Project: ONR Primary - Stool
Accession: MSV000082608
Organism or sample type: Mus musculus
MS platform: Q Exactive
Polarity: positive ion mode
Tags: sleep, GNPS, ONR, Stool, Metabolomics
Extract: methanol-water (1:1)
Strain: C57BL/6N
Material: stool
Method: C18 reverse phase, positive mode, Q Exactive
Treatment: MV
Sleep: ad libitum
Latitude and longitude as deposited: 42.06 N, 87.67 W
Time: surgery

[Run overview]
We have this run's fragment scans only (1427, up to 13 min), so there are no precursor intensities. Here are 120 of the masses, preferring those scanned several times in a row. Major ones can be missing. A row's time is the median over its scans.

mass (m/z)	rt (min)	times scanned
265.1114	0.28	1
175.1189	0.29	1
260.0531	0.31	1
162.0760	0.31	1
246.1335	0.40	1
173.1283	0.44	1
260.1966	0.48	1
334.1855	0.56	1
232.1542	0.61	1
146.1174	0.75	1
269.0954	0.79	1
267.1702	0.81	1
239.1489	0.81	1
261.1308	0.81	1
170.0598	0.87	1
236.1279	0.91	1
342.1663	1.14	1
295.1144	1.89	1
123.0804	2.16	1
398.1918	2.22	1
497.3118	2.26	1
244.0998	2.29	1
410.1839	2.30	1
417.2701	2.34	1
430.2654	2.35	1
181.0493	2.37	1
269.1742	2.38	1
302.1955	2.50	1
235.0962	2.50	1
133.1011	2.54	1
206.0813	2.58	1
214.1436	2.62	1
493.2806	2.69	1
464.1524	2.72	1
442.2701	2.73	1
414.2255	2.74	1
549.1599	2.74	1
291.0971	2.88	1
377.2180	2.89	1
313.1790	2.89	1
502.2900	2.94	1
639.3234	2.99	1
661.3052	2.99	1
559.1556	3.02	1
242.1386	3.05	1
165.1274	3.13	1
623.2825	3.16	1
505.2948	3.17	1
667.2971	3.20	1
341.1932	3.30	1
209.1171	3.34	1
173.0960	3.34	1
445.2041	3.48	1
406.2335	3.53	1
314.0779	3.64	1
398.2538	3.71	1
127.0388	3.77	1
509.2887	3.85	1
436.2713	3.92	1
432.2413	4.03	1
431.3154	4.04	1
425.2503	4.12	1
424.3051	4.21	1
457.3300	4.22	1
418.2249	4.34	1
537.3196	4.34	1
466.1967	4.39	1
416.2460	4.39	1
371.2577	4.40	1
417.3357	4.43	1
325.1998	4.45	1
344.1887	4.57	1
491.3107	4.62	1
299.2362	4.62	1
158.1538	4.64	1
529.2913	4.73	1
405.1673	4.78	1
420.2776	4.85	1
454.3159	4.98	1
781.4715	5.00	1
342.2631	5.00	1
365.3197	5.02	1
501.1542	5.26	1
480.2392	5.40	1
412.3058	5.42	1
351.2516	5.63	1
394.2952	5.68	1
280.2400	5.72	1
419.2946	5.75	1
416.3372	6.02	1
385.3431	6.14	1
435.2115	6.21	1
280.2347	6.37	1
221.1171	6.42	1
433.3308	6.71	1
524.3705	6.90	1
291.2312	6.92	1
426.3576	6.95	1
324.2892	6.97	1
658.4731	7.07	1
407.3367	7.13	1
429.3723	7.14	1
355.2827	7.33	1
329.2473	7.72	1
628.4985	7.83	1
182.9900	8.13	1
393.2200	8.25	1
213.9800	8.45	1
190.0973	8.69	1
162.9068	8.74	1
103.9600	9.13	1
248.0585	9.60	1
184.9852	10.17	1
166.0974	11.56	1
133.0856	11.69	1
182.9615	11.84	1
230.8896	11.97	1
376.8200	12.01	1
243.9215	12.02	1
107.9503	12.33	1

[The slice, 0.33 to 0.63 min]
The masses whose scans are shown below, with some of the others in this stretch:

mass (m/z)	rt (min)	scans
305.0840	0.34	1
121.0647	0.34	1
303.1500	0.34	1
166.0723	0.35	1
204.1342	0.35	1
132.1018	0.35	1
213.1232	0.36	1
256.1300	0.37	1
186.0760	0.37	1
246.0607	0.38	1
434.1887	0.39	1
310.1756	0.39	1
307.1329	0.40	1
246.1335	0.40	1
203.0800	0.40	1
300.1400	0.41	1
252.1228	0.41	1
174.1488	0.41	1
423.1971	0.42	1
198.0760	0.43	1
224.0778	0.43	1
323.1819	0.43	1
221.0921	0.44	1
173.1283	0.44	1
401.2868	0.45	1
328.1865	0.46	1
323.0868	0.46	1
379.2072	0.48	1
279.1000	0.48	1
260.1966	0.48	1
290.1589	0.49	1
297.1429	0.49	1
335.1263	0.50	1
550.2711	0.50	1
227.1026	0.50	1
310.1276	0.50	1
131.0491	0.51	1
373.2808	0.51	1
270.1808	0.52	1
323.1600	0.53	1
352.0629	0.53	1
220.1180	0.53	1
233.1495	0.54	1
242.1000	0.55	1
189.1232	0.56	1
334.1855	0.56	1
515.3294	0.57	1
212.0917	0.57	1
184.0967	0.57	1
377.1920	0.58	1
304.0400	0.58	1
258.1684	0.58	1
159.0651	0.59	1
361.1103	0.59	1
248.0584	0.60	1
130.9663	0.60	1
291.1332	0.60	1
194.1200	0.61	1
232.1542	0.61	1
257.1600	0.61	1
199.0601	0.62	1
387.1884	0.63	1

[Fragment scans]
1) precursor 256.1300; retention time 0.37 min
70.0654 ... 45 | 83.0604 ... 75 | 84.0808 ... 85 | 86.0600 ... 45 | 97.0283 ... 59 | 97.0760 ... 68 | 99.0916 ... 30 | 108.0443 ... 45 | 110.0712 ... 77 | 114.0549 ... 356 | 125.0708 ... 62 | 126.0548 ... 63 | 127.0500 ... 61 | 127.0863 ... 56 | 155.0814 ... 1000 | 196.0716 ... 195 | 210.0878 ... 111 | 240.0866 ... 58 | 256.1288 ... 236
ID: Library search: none. Candidate ion formulas, none certain: C11H18N3O4+, score 0.26. Mass differences fit C2H6O to 210.0878. By mass alone: 155.0814 C7H11N2O2+, 127.0863 C6H11N2O+, 127.0500 C5H7N2O2+, 126.0548 C6H8NO2+, 125.0708 C6H9N2O+, 114.0549 C5H8NO2+, 110.0712 C5H8N3+, 97.0760 C5H9N2+, 97.0283 C5H5O2+, 84.0808 C5H10N+, 83.0604 C4H7N2+.

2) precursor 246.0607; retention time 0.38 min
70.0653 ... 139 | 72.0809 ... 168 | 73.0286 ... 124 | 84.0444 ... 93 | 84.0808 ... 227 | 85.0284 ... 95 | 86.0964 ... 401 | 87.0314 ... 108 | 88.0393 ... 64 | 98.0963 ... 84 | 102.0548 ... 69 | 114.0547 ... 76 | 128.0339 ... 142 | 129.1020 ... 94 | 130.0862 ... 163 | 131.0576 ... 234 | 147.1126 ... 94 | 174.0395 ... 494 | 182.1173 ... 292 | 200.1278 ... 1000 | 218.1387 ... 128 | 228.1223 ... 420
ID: Best ion formula, uncertain: C9H12NO7+. Another ion of the same compound would help confirm this.

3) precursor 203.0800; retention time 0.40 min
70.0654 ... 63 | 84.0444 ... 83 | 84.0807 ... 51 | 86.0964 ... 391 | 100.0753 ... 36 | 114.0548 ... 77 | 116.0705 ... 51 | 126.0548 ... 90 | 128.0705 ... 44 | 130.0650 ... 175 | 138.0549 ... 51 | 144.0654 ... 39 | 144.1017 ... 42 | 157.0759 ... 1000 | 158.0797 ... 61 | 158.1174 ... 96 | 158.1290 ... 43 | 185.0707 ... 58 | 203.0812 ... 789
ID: The ion is C11H11N2O2+. Confidence 1.00.
Peak assignments: 84.0444 C4H6NO+; 114.0548 C5H8NO2+; 126.0548 C6H8NO2+; 130.0650 C9H8N+; 138.0549 C7H8NO2+; 157.0759 C10H9N2+; 185.0707 C11H9N2O+; 203.0812 precursor
Possible structures for C11H10N2O2 [M+H]+ (probability): Imino-tryptophan, N=C(Cc1c[nH]c2ccccc12)C(=O)O: 6%; 1,2,3,6-tetrahydropyrrolo[3,2-e]indole-2-carboxylic acid, O=C(O)C1Cc2c(ccc3[nH]ccc23)N1: 4%; other: 90%

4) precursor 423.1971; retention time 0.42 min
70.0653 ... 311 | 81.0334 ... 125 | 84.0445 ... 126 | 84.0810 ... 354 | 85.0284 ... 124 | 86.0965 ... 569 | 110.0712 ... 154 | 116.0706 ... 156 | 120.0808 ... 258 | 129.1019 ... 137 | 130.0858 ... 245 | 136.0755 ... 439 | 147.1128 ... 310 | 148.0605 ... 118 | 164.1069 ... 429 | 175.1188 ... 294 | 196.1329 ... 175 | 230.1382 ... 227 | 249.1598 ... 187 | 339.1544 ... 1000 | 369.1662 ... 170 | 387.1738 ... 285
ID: Likely formula C17H30N2O10 ([M+H]+, ion C17H31N2O10+). Confidence 0.92.
Peak assignments: 70.0653 C4H8N+; 81.0334 C5H5O+; 84.0445 C4H6NO+; 84.0810 C5H10N+; 85.0284 C4H5O2+; 86.0965 C5H12N+; 116.0706 C5H10NO2+; 120.0808 C8H10N+; 129.1019 C6H13N2O+; 130.0858 C6H12NO2+; 136.0755 C8H10NO+; 147.1128 C6H15N2O2+; 148.0605 C5H10NO4+; 164.1069 C10H14NO+; 196.1329 C11H18NO2+; 230.1382 C11H20NO4+; 249.1598 C14H21N2O2+; 339.1544 C16H23N2O6+; 369.1662 C17H25N2O7+
Possible structures for C17H30N2O10 [M+H]+ (probability): N-Fructosyl isoleucylglutamate, CCC(C)C(NCC1(O)OCC(O)C(O)C1O)C(=O)NC(CCC(=O)O)C(=O)O: 14%; CC(C)CC(NCC(=O)C(O)C(O)C(O)CO)C(=O)NC(CCC(=O)O)C(=O)O (in silico): 10%; other: 76%

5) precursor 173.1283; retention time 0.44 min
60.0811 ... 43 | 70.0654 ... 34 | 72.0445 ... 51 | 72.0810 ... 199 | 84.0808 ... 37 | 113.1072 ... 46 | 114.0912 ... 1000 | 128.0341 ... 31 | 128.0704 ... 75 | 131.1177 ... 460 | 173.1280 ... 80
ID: Level 2: N-(4-acetamidobutyl)acetamide | C8H16N2O2 | [M+H]+ | CC(=O)NCCCCNC(C)=O.
Peak assignments: 70.0654 C4H8N+; 72.0445 C3H6NO+; 72.0810 C4H10N+; 84.0808 C5H10N+; 113.1072 C6H13N2+; 114.0912 C6H12NO+ (*CCCCNC(C)=O); 131.1177 C6H15N2O+; 173.1280 precursor

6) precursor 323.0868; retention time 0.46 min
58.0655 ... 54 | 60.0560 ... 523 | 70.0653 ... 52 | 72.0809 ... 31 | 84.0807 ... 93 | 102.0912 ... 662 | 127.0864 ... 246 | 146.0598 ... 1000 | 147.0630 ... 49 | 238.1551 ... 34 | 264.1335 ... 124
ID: Best ion formula, uncertain: C14H15N2O7+. Another ion of the same compound would help confirm this. Confidence 0.50.
Peak assignments: 58.0655 C3H8N+; 70.0653 C4H8N+; 84.0807 C5H10N+; 127.0864 C6H11N2O+; 146.0598 C9H8NO+

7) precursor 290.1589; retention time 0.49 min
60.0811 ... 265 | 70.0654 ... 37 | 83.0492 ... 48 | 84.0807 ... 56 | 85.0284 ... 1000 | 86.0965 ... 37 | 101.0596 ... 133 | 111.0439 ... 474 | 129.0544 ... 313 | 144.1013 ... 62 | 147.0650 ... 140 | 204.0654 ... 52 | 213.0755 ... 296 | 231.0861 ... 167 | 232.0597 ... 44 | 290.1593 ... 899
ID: Lipid CAR 6:1;O2 (C13H23NO6, [M+H]+), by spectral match.
Peak assignments: 60.0811 C3H10N+; 83.0492 C5H7O+; 85.0284 C4H5O2+; 101.0596 C5H9O2+; 111.0439 C6H7O2+; 129.0544 C6H9O3+; 144.1013 C7H14NO2+; 213.0755 C10H13O5+; 231.0861 C10H15O6+; 290.1593 precursor

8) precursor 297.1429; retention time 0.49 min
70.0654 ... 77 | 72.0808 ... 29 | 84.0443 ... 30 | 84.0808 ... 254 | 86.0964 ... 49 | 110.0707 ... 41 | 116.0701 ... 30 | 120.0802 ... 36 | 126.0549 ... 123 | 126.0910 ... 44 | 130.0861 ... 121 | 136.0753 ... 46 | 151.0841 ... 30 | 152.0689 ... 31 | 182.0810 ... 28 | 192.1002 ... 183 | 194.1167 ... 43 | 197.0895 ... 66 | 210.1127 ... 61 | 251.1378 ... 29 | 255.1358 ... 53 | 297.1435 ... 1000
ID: Likely formula C14H20N2O5 ([M+H]+, ion C14H21N2O5+). This scan alone may not settle the call. Confidence 0.78.
Peak assignments: 70.0654 C4H8N+; 72.0808 C4H10N+; 84.0443 C4H6NO+; 84.0808 C5H10N+; 86.0964 C5H12N+; 116.0701 C5H10NO2+; 120.0802 C8H10N+; 126.0549 C6H8NO2+; 126.0910 C7H12NO+; 130.0861 C6H12NO2+; 136.0753 C8H10NO+; 182.0810 C9H12NO3+; 194.1167 C11H16NO2+; 210.1127 C11H16NO3+; 251.1378 C13H19N2O3+; 297.1435 precursor
Possible structures for C14H20N2O5 [M+H]+ (probability): CC(=O)NC(CCCCn1cc(O)c(=O)cc1C)C(=O)O (in silico): 5%; CC(=O)NC(CCCCn1ccc(=O)c(O)c1C)C(=O)O (in silico): 4%; CC(=O)NC(CCCCNCC(=O)c1ccco1)C(=O)O (in silico): 3%; other: 88%

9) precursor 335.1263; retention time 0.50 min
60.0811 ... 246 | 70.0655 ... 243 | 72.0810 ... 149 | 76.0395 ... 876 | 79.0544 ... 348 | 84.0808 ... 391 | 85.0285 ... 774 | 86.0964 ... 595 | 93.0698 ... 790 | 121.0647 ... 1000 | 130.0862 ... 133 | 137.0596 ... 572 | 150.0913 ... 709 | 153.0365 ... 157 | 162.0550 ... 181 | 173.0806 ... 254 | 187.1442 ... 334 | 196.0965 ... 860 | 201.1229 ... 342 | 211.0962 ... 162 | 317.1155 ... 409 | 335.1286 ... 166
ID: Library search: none. Candidate ion formulas, none certain: C13H23N2O6S+, score 0.65; C16H20ClN4O2+, score 0.34. The first would be C13H22N2O6S as [M+H]+. Under C13H23N2O6S+: assigned product ions: 317.1155 C13H21N2O5S+, 211.0962 C11H15O4+, 201.1229 C9H17N2O3+, 196.0965 C10H14NO3+, 187.1442 C9H19N2O2+, 173.0806 C8H13O4+, 162.0550 C9H8NO2+, 153.0365 C8H9OS+, 150.0913 C9H12NO+, 137.0596 C8H9O2+, 130.0862 C6H12NO2+, 121.0647 C8H9O+, 93.0698 C7H9+, 86.0964 C5H12N+, 85.0285 C4H5O2+, 84.0808 C5H10N+, 79.0544 C6H7+, 76.0395 C2H6NO2+, 72.0810 C4H10N+, 70.0655 C4H8N+, 60.0811 C3H10N+. Mass differences fit H2O to 317.1155.

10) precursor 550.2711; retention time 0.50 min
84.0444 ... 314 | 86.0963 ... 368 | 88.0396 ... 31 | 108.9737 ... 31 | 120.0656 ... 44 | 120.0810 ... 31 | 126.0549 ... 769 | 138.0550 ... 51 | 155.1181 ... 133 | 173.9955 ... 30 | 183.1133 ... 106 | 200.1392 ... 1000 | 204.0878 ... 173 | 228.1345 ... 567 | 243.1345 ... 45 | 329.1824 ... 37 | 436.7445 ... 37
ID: Likely formula C22H39N5O11 ([M+H]+, ion C22H40N5O11+). Confidence 0.98.
Peak assignments: 84.0444 C4H6NO+; 86.0963 C5H12N+; 120.0656 C4H10NO3+; 126.0549 C6H8NO2+; 138.0550 C7H8NO2+; 155.1181 C8H15N2O+; 183.1133 C9H15N2O2+; 200.1392 C9H18N3O2+; 204.0878 C9H10N5O+; 228.1345 C10H18N3O3+; 243.1345 C11H19N2O4+
Possible structures for C22H39N5O11 [M+H]+ (probability): CCC(C)C(NC(=O)C(N)CC(=O)NC1OC(CO)C(O)C(O)C1NC(C)=O)C(=O)NC(C(=O)O)C(C)O (in silico): 8%; CCC(C)C(NC(=O)C(N)CC(N)=O)C(=O)NC(C(=O)O)C(C)OC1OC(CO)C(O)C(O)C1NC(C)=O (in silico): 3%; other: 89%

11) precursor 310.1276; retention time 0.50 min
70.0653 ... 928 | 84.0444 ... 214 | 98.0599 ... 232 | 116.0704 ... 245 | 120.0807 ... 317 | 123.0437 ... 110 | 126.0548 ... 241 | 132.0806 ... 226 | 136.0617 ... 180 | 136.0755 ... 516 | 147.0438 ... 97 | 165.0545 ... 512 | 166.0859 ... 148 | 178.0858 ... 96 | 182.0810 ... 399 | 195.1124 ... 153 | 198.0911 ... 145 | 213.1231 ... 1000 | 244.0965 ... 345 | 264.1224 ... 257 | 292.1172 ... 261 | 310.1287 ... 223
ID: Best ion formula, uncertain: C15H20NO6+. Confidence 0.78.
Peak assignments: 70.0653 C4H8N+; 84.0444 C4H6NO+; 98.0599 C5H8NO+; 116.0704 C5H10NO2+; 120.0807 C8H10N+; 123.0437 C7H7O2+; 126.0548 C6H8NO2+; 132.0806 C9H10N+; 136.0755 C8H10NO+; 147.0438 C9H7O2+; 165.0545 C9H9O3+; 166.0859 C9H12NO2+; 178.0858 C10H12NO2+; 182.0810 C9H12NO3+; 198.0911 C13H12NO+; 244.0965 C14H14NO3+; 264.1224 C14H18NO4+; 292.1172 C15H18NO5+; 310.1287 precursor

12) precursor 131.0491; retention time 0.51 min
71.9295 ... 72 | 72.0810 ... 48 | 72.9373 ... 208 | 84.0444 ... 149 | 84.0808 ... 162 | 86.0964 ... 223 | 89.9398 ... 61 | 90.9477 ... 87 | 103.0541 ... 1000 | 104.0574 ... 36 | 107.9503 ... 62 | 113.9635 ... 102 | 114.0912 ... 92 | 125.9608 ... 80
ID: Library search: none. Formula: undetermined. Mass differences fit CO to 103.0541. By mass alone: 103.0541 C8H7+, 84.0808 C5H10N+. Possible markers: 84.0808 (lysine or pipecolate immonium).

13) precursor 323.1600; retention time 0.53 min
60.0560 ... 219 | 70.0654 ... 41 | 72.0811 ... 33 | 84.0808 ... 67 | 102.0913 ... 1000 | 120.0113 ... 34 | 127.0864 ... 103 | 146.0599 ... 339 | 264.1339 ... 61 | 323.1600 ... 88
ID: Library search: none. Formula: undetermined. By mass alone: 127.0864 C6H11N2O+, 102.0913 C5H12NO+, 84.0808 C5H10N+.

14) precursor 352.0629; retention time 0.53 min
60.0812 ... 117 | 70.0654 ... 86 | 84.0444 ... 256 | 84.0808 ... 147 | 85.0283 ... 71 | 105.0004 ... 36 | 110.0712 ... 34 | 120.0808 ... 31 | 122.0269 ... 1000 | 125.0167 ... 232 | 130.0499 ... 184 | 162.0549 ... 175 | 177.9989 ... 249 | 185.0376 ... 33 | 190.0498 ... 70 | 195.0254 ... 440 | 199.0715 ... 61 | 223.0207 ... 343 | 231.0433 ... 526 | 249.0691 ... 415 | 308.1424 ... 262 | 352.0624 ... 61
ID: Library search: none. Candidate ion formulas, none certain: C11H18N3O6S2+, score 0.57. The first would be C11H17N3O6S2 as [M+H]+. Under C11H18N3O6S2+: peaks explained: 231.0433 C8H11N2O4S+, 223.0207 C6H11N2O3S2+, 199.0715 C8H11N2O4+, 195.0254 C5H11N2O2S2+, 190.0498 C10H8NO3+, 177.9989 C5H8NO2S2+, 162.0549 C9H8NO2+, 130.0499 C5H8NO3+, 125.0167 C5H5N2S+, 122.0269 C3H8NO2S+, 85.0283 C4H5O2+, 84.0808 C5H10N+, 84.0444 C4H6NO+, 70.0654 C4H8N+, 60.0812 C3H10N+. Mass differences fit C5H7NO3 to 223.0207.

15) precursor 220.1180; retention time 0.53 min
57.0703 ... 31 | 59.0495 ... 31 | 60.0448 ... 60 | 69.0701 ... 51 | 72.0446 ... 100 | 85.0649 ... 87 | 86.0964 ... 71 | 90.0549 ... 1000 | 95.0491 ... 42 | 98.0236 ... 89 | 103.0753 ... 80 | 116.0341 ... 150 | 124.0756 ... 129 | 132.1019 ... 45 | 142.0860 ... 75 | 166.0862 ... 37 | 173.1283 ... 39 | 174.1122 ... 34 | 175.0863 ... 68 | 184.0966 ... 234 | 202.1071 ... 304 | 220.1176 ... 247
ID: Neutral formula C9H17NO5 ([M+H]+); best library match pantothenic acid, SMILES CC(C)(CO)C(O)C(=O)NCCC(=O)O.
Peak assignments: 57.0703 C4H9+; 59.0495 C3H7O+; 69.0701 C5H9+; 72.0446 C3H6NO+; 85.0649 C5H9O+; 86.0964 C5H12N+; 90.0549 C3H8NO2+; 95.0491 C6H7O+; 98.0236 C4H4NO2+; 103.0753 C5H11O2+ (*C(O)C(C)(C)CO); 116.0341 C4H6NO3+ (*C(=O)NCCC(=O)O); 124.0756 C7H10NO+; 142.0860 C7H12NO2+; 166.0862 C9H12NO2+; 174.1122 C8H16NO3+; 184.0966 C9H14NO3+; 202.1071 C9H16NO4+; 220.1176 precursor

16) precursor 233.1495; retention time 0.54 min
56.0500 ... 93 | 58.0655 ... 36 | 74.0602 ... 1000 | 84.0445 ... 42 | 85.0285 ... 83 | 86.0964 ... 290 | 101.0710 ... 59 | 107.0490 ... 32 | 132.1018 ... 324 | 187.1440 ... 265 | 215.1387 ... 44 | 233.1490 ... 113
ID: Likely formula C10H20N2O4 ([M+H]+, ion C10H21N2O4+). Confidence 0.98. Class: Carboxylic acids and derivatives.
Peak assignments: 56.0500 C3H6N+; 74.0602 C3H8NO+; 84.0445 C4H6NO+; 85.0285 C4H5O2+; 86.0964 C5H12N+; 101.0710 C4H9N2O+; 132.1018 C6H14NO2+; 187.1440 C9H19N2O2+; 215.1387 C10H19N2O3+; 233.1490 precursor

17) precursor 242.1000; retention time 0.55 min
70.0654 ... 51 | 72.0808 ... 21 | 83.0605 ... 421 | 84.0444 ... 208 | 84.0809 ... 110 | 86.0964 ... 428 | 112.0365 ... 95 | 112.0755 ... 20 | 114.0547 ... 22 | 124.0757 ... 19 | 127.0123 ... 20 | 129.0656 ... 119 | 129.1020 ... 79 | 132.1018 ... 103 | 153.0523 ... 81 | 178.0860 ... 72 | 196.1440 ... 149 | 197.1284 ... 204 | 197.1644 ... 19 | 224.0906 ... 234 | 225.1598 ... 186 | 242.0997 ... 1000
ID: Appears at about the same time as scan 15, and together they fit one molecule, C9H17NO5, as [M+H]+ there and [M+Na]+ here. Likely pantothenic acid, CC(C)(CO)C(O)C(=O)NCCC(=O)O (C9H17NO5, [M+Na]+).

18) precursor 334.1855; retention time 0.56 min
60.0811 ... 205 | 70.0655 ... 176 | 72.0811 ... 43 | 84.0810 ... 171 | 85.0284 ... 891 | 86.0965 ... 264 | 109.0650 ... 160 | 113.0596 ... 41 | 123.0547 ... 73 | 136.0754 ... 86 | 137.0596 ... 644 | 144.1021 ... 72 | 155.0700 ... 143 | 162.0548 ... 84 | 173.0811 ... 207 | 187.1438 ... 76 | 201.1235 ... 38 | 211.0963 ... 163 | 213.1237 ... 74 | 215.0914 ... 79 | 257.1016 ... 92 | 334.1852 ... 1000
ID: Probably CAR 8:1;O3, C15H27NO7, as [M+H]+. Confidence 0.83.
Peak assignments: 60.0811 C3H10N+; 70.0655 C4H8N+; 72.0811 C4H10N+; 84.0810 C5H10N+; 85.0284 C4H5O2+; 86.0965 C5H12N+; 109.0650 C7H9O+; 113.0596 C6H9O2+; 136.0754 C8H10NO+; 137.0596 C8H9O2+; 144.1021 C7H14NO2+; 155.0700 C8H11O3+; 162.0548 C9H8NO2+; 173.0811 C8H13O4+; 215.0914 C10H15O5+; 257.1016 C12H17O6+; 334.1852 precursor

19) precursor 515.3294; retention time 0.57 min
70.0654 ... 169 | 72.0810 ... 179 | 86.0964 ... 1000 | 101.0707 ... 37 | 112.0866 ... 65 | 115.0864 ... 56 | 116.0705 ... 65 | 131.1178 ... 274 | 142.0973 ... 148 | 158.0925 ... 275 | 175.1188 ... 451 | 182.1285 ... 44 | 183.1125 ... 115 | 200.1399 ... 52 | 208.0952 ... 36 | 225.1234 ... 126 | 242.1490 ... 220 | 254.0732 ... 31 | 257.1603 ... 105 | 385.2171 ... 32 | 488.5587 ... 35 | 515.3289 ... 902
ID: Best ion formula, uncertain: C22H43N8O6+. Confidence 0.71.
Peak assignments: 70.0654 C4H8N+; 72.0810 C4H10N+; 86.0964 C5H12N+; 112.0866 C5H10N3+; 115.0864 C5H11N2O+; 116.0705 C5H10NO2+; 131.1178 C6H15N2O+; 142.0973 C6H12N3O+; 158.0925 C6H12N3O2+; 175.1188 C6H15N4O2+; 182.1285 C9H16N3O+; 183.1125 C9H15N2O2+; 200.1399 C9H18N3O2+; 225.1234 C11H17N2O3+; 242.1490 C11H20N3O3+; 257.1603 C11H21N4O3+; 515.3289 precursor

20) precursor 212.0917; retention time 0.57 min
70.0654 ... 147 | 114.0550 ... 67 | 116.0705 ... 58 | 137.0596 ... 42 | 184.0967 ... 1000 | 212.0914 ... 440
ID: [M+H-H2O]+ of C10H15NO5; a weak lead is 1-(4-carboxybutanoyl)pyrrolidine-2-carboxylic acid, O=C(O)CCCC(=O)N1CCCC1C(=O)O or something close to it. Confidence 0.52.
Peak assignments: 70.0654 C4H8N+; 114.0550 C5H8NO2+; 116.0705 C5H10NO2+; 137.0596 C8H9O2+; 184.0967 C9H14NO3+; 212.0914 precursor
Possible structures for C10H15NO5 [M+H-H2O]+ (probability): 1-(4-carboxybutanoyl)pyrrolidine-2-carboxylic acid, O=C(O)CCCC(=O)N1CCCC1C(=O)O: 39%; other: 61%

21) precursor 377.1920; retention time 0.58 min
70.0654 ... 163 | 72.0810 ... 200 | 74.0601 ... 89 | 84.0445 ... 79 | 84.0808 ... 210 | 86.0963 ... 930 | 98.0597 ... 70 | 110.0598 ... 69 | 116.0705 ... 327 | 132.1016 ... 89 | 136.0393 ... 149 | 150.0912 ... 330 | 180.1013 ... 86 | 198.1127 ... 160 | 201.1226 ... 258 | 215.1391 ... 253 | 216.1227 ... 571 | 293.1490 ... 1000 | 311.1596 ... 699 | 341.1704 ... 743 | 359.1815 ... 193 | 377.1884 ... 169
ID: Likely formula C16H28N2O8 ([M+H]+, ion C16H29N2O8+). Confidence 0.85. Class: Carboxylic acids and derivatives.
Peak assignments: 70.0654 C4H8N+; 72.0810 C4H10N+; 74.0601 C3H8NO+; 84.0445 C4H6NO+; 84.0808 C5H10N+; 86.0963 C5H12N+; 98.0597 C5H8NO+; 110.0598 C6H8NO+; 116.0705 C5H10NO2+; 132.1016 C6H14NO2+; 136.0393 C7H6NO2+; 150.0912 C9H12NO+; 180.1013 C10H14NO2+; 198.1127 C10H16NO3+; 201.1226 C9H17N2O3+; 215.1391 C10H19N2O3+; 216.1227 C10H18NO4+; 293.1490 C15H21N2O4+; 311.1596 C15H23N2O5+; 341.1704 C16H25N2O6+; 359.1815 C16H27N2O7+; 377.1884 precursor
Possible structures for C16H28N2O8 [M+H]+ (probability): CC(C)C(NCC(=O)C(O)C(O)C(O)CO)C(=O)N1CCCC1C(=O)O (in silico): 9%; CC(C)C(NCC1(O)OC(CO)C(O)C1O)C(=O)N1CCCC1C(=O)O (in silico): 5%; other: 86%

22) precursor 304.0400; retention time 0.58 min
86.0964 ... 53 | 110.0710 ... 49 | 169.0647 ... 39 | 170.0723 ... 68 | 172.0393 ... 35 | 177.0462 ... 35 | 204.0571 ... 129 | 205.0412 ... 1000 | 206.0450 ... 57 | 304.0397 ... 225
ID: Reads as calcium adduct ion (CaC17H12O3+). Confidence 0.53.

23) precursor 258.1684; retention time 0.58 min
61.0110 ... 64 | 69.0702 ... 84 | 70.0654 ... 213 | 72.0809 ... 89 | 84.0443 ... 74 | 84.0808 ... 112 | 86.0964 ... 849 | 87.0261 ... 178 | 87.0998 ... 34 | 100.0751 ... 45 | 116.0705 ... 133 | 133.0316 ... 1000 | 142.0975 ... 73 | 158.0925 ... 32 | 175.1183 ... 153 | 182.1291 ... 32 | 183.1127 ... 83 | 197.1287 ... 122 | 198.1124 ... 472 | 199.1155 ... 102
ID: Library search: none. Formula: undetermined. By mass alone: 116.0705 C5H10NO2+, 86.0964 C5H12N+, 84.0808 C5H10N+, 84.0443 C4H6NO+, 72.0809 C4H10N+, 70.0654 C4H8N+, 69.0702 C5H9+. Possible markers: 86.0964 (leucine or isoleucine immonium), 70.0654 (proline immonium).

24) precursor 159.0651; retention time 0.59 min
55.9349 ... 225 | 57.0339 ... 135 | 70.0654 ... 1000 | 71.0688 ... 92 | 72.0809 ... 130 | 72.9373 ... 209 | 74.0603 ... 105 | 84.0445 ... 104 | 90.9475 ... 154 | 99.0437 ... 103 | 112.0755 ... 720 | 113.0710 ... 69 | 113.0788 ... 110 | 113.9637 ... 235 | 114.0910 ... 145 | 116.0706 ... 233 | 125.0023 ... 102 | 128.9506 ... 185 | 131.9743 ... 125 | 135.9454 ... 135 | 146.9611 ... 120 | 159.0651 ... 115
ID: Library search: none. Formula: undetermined. Mass differences fit C2H4O2 to 99.0437. By mass alone: 113.0710 C5H9N2O+, 99.0437 C5H7O2+, 84.0445 C4H6NO+, 57.0339 C3H5O+.

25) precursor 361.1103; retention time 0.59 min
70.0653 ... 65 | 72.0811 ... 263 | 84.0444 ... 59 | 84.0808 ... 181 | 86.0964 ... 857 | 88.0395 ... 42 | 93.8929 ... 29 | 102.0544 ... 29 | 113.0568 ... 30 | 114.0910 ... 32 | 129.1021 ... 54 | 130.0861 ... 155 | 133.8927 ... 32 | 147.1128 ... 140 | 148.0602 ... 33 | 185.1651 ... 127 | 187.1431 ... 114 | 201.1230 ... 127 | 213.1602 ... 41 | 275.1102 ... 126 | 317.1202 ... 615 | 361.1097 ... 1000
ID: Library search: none. Formula: undetermined. Mass differences fit CO2 to 317.1202, C3H2O3 to 275.1102. By mass alone: 147.1128 C6H15N2O2+, 130.0861 C6H12NO2+, 129.1021 C6H13N2O+, 86.0964 C5H12N+, 84.0808 C5H10N+, 84.0444 C4H6NO+, 72.0811 C4H10N+, 70.0653 C4H8N+. Possible markers: 86.0964 (leucine or isoleucine immonium), 84.0808 (lysine or pipecolate immonium).

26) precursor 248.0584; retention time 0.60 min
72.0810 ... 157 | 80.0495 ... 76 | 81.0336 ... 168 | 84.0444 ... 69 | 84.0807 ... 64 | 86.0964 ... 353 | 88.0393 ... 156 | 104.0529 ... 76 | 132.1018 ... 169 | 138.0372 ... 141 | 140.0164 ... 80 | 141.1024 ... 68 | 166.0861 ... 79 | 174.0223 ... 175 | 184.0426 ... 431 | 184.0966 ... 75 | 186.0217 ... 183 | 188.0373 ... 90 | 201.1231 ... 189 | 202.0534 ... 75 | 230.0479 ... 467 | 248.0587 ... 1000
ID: Likely formula C9H13NO5S ([M+H]+, ion C9H14NO5S+). Confidence 0.75.
Peak assignments: 72.0810 C4H10N+; 80.0495 C5H6N+; 81.0336 C5H5O+; 84.0444 C4H6NO+; 84.0807 C5H10N+; 86.0964 C5H12N+; 88.0393 C3H6NO2+; 104.0529 C4H10NS+; 132.1018 C6H14NO2+; 138.0372 C7H8NS+; 140.0164 C6H6NOS+; 166.0861 C9H12NO2+; 174.0223 C6H8NO3S+; 184.0426 C8H10NO2S+; 184.0966 C9H14NO3+; 186.0217 C7H8NO3S+; 188.0373 C7H10NO3S+; 202.0534 C8H12NO3S+; 230.0479 C9H12NO4S+; 248.0587 precursor

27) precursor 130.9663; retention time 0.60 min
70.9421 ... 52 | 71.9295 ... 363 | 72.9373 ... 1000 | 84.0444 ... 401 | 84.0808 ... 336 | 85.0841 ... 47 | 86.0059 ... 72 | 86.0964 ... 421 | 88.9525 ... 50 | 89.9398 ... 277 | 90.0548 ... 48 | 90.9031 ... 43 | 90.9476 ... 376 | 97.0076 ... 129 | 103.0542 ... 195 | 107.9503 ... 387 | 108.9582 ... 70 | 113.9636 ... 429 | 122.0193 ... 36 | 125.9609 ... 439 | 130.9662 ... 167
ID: Likely inorganic or metal-containing ion. Confidence 0.80.

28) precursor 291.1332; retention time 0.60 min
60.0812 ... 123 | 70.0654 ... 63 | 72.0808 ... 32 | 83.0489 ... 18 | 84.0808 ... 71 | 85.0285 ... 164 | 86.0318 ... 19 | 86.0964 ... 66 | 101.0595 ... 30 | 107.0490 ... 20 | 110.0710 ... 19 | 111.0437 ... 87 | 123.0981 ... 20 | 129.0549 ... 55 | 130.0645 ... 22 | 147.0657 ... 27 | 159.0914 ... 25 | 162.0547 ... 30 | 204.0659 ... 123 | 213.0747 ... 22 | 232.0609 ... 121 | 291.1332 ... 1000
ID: Best ion formula, uncertain: C15H19N2O4+. Confidence 0.65.
Peak assignments: 60.0812 C3H10N+; 70.0654 C4H8N+; 72.0808 C4H10N+; 83.0489 C5H7O+; 84.0808 C5H10N+; 85.0285 C4H5O2+; 86.0964 C5H12N+; 101.0595 C5H9O2+; 107.0490 C7H7O+; 111.0437 C6H7O2+; 129.0549 C6H9O3+; 130.0645 C9H8N+; 147.0657 C6H11O4+; 159.0914 C10H11N2+; 162.0547 C9H8NO2+; 204.0659 C11H10NO3+; 232.0609 C12H10NO4+; 291.1332 precursor

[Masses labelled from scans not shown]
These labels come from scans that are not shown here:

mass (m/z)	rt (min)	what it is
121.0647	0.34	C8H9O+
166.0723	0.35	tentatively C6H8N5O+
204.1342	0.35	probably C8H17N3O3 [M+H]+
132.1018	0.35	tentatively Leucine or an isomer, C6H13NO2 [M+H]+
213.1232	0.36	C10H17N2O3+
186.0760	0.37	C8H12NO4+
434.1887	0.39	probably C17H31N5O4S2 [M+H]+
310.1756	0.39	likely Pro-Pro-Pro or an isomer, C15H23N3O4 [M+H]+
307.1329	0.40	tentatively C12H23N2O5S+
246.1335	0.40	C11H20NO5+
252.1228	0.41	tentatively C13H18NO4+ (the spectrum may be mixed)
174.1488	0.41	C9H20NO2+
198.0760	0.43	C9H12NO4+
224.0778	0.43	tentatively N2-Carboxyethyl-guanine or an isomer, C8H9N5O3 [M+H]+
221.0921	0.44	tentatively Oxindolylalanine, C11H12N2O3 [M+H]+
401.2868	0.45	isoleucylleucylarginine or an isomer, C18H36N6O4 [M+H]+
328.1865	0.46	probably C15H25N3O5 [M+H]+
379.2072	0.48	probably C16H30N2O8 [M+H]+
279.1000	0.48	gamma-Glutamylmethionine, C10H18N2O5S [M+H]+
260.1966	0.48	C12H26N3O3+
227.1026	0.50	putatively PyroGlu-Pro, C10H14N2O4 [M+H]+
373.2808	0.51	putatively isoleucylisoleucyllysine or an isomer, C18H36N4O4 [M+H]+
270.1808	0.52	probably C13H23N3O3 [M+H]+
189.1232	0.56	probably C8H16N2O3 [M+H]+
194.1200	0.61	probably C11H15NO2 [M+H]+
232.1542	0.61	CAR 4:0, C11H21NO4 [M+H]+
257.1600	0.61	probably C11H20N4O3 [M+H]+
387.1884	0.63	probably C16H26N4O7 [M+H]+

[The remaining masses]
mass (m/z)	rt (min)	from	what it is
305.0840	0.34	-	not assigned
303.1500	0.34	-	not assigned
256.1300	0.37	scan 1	not assigned
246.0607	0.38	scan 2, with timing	tentatively C9H12NO7+, though it may just be [M+Na]+ of the molecule that gives 224.0778 (tentatively N2-Carboxyethyl-guanine or an isomer)
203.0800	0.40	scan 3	C11H11N2O2+
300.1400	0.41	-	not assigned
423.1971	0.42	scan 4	probably C17H30N2O10 [M+H]+
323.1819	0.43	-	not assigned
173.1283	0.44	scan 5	putatively N-(4-acetamidobutyl)acetamide, C8H16N2O2 [M+H]+
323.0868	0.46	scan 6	tentatively C14H15N2O7+
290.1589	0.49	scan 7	putatively CAR 6:1;O2, C13H23NO6 [M+H]+
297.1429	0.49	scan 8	probably C14H20N2O5 [M+H]+
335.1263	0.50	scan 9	not assigned
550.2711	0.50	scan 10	probably C22H39N5O11 [M+H]+
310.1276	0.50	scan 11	tentatively C15H20NO6+
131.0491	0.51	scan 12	not assigned
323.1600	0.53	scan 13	not assigned
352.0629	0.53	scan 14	not assigned
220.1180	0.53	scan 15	putatively pantothenic acid, C9H17NO5 [M+H]+
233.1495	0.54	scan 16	probably C10H20N2O4 [M+H]+
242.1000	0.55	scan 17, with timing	probably [M+Na]+ of the molecule that gives 220.1180 (putatively pantothenic acid)
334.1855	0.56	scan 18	likely CAR 8:1;O3, C15H27NO7 [M+H]+
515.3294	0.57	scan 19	tentatively C22H43N8O6+
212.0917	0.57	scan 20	tentatively 1-(4-carboxybutanoyl)pyrrolidine-2-carboxylic acid or an isomer, C10H15NO5 [M+H-H2O]+
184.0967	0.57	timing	probably [M+H-2H2O]+ of the molecule that gives 220.1180 (putatively pantothenic acid)
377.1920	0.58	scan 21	probably C16H28N2O8 [M+H]+
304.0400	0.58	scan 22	probably a calcium adduct ion
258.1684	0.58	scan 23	not assigned
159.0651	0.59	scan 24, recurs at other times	not assigned (perhaps background, or a peak's tail)
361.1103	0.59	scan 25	not assigned
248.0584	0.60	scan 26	probably C9H13NO5S [M+H]+
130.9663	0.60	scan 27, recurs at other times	probably an inorganic or metal-containing ion (perhaps background, or a peak's tail)
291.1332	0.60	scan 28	tentatively C15H19N2O4+
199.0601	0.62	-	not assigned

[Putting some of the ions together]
- At 0.53 min, 3 masses probably come from one molecule, putatively pantothenic acid (C9H17NO5): 220.1180 [M+H]+, 242.1000 [M+Na]+ and 184.0967 [M+H-2H2O]+.